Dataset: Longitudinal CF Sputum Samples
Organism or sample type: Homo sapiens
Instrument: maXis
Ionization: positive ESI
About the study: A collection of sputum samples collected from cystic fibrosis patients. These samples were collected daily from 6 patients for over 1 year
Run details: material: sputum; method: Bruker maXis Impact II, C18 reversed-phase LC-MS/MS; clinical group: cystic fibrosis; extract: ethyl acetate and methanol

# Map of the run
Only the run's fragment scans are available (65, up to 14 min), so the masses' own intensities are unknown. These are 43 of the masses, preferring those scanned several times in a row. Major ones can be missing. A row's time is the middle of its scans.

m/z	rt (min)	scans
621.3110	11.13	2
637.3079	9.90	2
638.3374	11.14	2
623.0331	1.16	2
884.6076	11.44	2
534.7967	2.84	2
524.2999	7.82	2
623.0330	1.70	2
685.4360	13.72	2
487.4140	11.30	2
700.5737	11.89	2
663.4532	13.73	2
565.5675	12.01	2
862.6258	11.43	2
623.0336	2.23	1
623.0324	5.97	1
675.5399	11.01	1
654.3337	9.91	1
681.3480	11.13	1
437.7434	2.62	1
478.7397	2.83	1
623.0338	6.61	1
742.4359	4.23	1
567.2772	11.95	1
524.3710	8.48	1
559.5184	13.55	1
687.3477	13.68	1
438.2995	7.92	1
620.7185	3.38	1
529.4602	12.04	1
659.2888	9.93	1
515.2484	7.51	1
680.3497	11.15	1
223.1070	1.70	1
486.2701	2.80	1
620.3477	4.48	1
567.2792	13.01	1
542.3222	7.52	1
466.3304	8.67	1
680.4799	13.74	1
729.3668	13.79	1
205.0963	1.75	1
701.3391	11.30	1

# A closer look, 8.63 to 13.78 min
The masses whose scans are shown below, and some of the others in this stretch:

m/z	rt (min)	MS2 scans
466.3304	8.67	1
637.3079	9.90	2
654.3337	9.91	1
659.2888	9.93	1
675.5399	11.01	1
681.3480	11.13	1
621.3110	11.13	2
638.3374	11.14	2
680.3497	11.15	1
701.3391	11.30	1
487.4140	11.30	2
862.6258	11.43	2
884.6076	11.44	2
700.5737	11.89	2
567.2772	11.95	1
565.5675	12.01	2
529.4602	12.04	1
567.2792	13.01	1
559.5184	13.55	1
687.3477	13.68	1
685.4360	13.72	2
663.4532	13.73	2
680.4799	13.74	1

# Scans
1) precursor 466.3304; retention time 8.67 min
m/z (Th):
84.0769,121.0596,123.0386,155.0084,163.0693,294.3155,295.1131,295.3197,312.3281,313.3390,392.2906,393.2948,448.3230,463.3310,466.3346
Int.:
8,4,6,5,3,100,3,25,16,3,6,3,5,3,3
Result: Tentatively the lipid LPE O-18:1 (C23H48NO6P, [M+H]+). This ion alone may not settle the call.
Peak assignments: 294.3155: C20H40N+; 312.3281: C20H42NO+; 392.2906: C20H43NO4P+ loss of C3H6O2

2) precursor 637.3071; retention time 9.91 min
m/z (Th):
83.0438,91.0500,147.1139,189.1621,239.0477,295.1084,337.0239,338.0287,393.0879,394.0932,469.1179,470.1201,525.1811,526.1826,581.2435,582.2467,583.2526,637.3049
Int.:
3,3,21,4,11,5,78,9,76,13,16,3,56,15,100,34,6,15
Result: Tentative composition C33H51O8P2+.
Structure candidates for C33H50O8P2 [M+H]+, most likely first: 0.44 CC(C)(C)c1ccc(OP2(=O)OCC3(CO2)COP(=O)(Oc2ccc(C(C)(C)C)cc2C(C)(C)C)OC3)c(C(C)(C)C)c1; 0.56 not listed
Peak assignments: 393.0879: C15H23O8P2+; 469.1179: C21H27O8P2+; 525.1811: C25H35O8P2+; 581.2435: C29H43O8P2+ loss of C4H8; 637.3049: C33H51O8P2+ precursor

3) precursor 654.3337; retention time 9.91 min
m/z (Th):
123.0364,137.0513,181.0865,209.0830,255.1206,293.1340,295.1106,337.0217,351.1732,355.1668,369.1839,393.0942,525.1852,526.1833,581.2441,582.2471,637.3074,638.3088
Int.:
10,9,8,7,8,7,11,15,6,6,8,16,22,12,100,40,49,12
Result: Tentative composition C33H54NO8P2+. This spectrum alone may not be enough to confirm it.
Structure candidates for C33H50O8P2 [M+NH4]+, most likely first: 0.25 CC(C)(C)c1ccc(OP2(=O)OCC3(CO2)COP(=O)(Oc2ccc(C(C)(C)C)cc2C(C)(C)C)OC3)c(C(C)(C)C)c1; 0.75 not listed
Peak assignments: 181.0865: C10H13O3+; 255.1206: C13H19O5+; 293.1340: C23H17+; 581.2441: C29H43O8P2+ loss of C4H11N; 637.3074: C33H51O8P2+ loss of NH3

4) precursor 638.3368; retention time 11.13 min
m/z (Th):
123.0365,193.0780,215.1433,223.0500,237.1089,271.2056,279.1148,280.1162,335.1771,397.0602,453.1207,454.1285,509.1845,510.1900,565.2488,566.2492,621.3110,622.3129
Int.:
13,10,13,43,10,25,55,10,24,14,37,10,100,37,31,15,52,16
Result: Tentatively CC(C)(C)c1ccc(OP2OCC3(CO2)COP(=O)(Oc2ccc(C(C)(C)C)cc2C(C)(C)C)OC3)c(C(C)(C)C)c1 (C33H50O7P2, [M+NH4]+).
Structure candidates for C33H50O7P2 [M+NH4]+, most likely first: 0.51 CC(C)(C)c1ccc(OP2OCC3(CO2)COP(=O)(Oc2ccc(C(C)(C)C)cc2C(C)(C)C)OC3)c(C(C)(C)C)c1; 0.49 not listed
Peak assignments: 215.1433: C15H19O+; 271.2056: C19H27O+; 397.0602: C17H19O7P2+; 453.1207: C21H27O7P2+; 509.1845: C25H35O7P2+; 565.2488: C29H43O7P2+ loss of C4H11N; 621.3110: C33H51O7P2+ loss of NH3

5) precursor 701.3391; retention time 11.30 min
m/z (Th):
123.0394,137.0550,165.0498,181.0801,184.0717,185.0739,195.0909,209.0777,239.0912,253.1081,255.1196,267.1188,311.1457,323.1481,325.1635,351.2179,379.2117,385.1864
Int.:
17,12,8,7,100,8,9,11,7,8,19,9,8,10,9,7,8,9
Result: Candidate ion formulas, none certain: C41H47F2N2O6+ 0.84. The first would be C41H46F2N2O6 as [M+H]+. Assuming C41H47F2N2O6+: fragments: 379.2117 C21H31O6+, 325.1635 C17H25O6+, 323.1481 C17H23O6+, 181.0801 C5H13N2O5+, 137.0550 C3H9N2O4+, 123.0394 C2H7N2O4+.

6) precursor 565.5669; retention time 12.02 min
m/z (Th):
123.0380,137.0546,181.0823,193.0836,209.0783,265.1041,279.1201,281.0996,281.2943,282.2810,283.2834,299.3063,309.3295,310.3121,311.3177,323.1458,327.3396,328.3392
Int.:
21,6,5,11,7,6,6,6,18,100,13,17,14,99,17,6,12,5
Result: Tentative composition C36H73N2O2+. A better scan would help confirm this.
Structure candidates for C36H72N2O2 [M+H]+, most likely first: 0.14 N-[2-(hexadecanoylamino)ethyl]octadecanamide, CCCCCCCCCCCCCCCCCC(=O)NCCNC(=O)CCCCCCCCCCCCCCC; 0.07 N-[4-(hexadecanoylamino)butyl]hexadecanamide, CCCCCCCCCCCCCCCC(=O)NCCCCNC(=O)CCCCCCCCCCCCCCC; 0.79 not listed
Peak assignments: 281.2943: C18H37N2+; 282.2810: C18H36NO+; 299.3063: C18H39N2O+; 310.3121: C20H40NO+

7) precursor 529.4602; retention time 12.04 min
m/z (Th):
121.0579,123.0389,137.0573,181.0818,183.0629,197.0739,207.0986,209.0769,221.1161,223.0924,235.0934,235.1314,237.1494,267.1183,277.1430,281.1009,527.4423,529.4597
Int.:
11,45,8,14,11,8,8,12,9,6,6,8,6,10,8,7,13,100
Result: Tentative composition C33H62NaO3+. This ion alone may not settle the call.

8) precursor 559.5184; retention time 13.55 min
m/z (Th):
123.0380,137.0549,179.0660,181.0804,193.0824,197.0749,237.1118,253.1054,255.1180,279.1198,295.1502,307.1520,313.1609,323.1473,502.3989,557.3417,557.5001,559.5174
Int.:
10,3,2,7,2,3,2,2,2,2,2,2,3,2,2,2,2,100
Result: Tentative composition C34H68N2NaO2+. This ion alone may not settle the call.

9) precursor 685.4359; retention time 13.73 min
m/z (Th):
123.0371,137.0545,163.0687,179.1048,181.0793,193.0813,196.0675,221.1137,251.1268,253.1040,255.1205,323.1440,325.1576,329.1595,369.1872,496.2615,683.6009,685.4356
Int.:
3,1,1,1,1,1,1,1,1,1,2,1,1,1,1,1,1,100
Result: Composition C42H63NaO4P+; not identified further. This ion alone may not settle the call.

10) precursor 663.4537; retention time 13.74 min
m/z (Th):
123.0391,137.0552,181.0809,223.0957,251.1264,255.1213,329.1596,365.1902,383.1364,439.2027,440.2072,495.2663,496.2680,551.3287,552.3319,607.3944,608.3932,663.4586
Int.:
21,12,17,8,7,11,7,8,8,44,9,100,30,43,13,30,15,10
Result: [M+H]+ of C42H63O4P. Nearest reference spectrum Tris(2,4-di-tert-butylphenyl)phosphate, CC(C)(C)c1ccc(OP(=O)(Oc2ccc(C(C)(C)C)cc2C(C)(C)C)Oc2ccc(C(C)(C)C)cc2C(C)(C)C)c(C(C)(C)C)c1; the fit is partial, so an isomer is as likely.
Peak assignments: 383.1364: C22H24O4P+; 439.2027: C26H32O4P+; 495.2663: C30H40O4P+; 551.3287: C34H48O4P+; 607.3944: C38H56O4P+ loss of C4H8; 663.4586: C42H64O4P+ precursor

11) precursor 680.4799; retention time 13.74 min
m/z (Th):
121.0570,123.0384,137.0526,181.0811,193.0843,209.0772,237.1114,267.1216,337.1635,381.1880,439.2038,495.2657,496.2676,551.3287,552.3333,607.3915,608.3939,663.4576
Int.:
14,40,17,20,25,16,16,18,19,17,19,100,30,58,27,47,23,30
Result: Elutes with scan 10, and together they fit one molecule, C42H63O4P, as [M+H]+ there and [M+NH4]+ here. [M+NH4]+ of C42H63O4P, probably Tris(2,4-di-tert-butylphenyl)phosphate, CC(C)(C)c1ccc(OP(=O)(Oc2ccc(C(C)(C)C)cc2C(C)(C)C)Oc2ccc(C(C)(C)C)cc2C(C)(C)C)c(C(C)(C)C)c1. Class: Organic phosphoric acids and derivatives. A better scan would help confirm this.
Structure candidates for C42H63O4P [M+NH4]+, most likely first: 0.75 Tris(2,4-di-tert-butylphenyl)phosphate, CC(C)(C)c1ccc(OP(=O)(Oc2ccc(C(C)(C)C)cc2C(C)(C)C)Oc2ccc(C(C)(C)C)cc2C(C)(C)C)c(C(C)(C)C)c1; 0.25 not listed
Peak assignments: 439.2038: C26H32O4P+; 495.2657: C30H40O4P+; 551.3287: C34H48O4P+; 607.3915: C38H56O4P+ loss of C4H11N; 663.4576: C42H64O4P+ loss of NH3

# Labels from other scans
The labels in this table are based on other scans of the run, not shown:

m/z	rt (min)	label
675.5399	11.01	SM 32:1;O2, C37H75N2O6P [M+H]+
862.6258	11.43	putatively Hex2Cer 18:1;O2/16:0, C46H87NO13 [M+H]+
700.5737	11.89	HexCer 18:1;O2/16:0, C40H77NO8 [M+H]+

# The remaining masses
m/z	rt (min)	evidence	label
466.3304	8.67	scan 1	tentatively LPE O-18:1, C23H48NO6P [M+H]+
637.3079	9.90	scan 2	tentatively C33H51O8P2+
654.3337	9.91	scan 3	tentatively C33H54NO8P2+
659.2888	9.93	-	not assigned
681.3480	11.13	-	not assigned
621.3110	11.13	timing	probably [M+H]+ of the molecule that gives 638.3374 (C33H50O7P2), usually a lab contaminant
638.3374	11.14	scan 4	tentatively CC(C)(C)c1ccc(OP2OCC3(CO2)COP(=O)(Oc2ccc(C(C)(C)C)cc2C(C)(C)C)OC3)c(C(C)(C)C)c1, C33H50O7P2 [M+NH4]+, usually a lab contaminant
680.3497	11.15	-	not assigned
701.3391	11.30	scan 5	not assigned
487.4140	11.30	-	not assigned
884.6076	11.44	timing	probably [M+Na]+ of the molecule that gives 862.6258 (putatively Hex2Cer 18:1;O2/16:0)
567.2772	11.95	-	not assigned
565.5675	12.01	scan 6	tentatively C36H73N2O2+
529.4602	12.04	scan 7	tentatively C33H62NaO3+
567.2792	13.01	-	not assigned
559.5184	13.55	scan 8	tentatively C34H68N2NaO2+
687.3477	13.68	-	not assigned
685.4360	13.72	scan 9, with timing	probably [M+Na]+ of the molecule that gives 680.4799 (likely Tris(2,4-di-tert-butylphenyl)phosphate), usually a lab contaminant
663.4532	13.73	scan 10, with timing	probably [M+H]+ of the molecule that gives 680.4799 (likely Tris(2,4-di-tert-butylphenyl)phosphate), usually a lab contaminant
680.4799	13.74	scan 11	likely Tris(2,4-di-tert-butylphenyl)phosphate, C42H63O4P [M+NH4]+, usually a lab contaminant

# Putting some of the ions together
- At 11.14 min, 2 masses probably come from one molecule, tentatively CC(C)(C)c1ccc(OP2OCC3(CO2)COP(=O)(Oc2ccc(C(C)(C)C)cc2C(C)(C)C)OC3)c(C(C)(C)C)c1 (C33H50O7P2), usually a lab contaminant: 638.3374 [M+NH4]+ and 621.3110 [M+H]+.
- At 11.43 min, 2 masses probably come from one molecule, putatively Hex2Cer 18:1;O2/16:0 (C46H87NO13): 862.6258 [M+H]+ and 884.6076 [M+Na]+.
- At 13.74 min, 3 masses probably come from one molecule, likely Tris(2,4-di-tert-butylphenyl)phosphate (C42H63O4P), usually a lab contaminant: 680.4799 [M+NH4]+, 663.4532 [M+H]+ and 685.4360 [M+Na]+.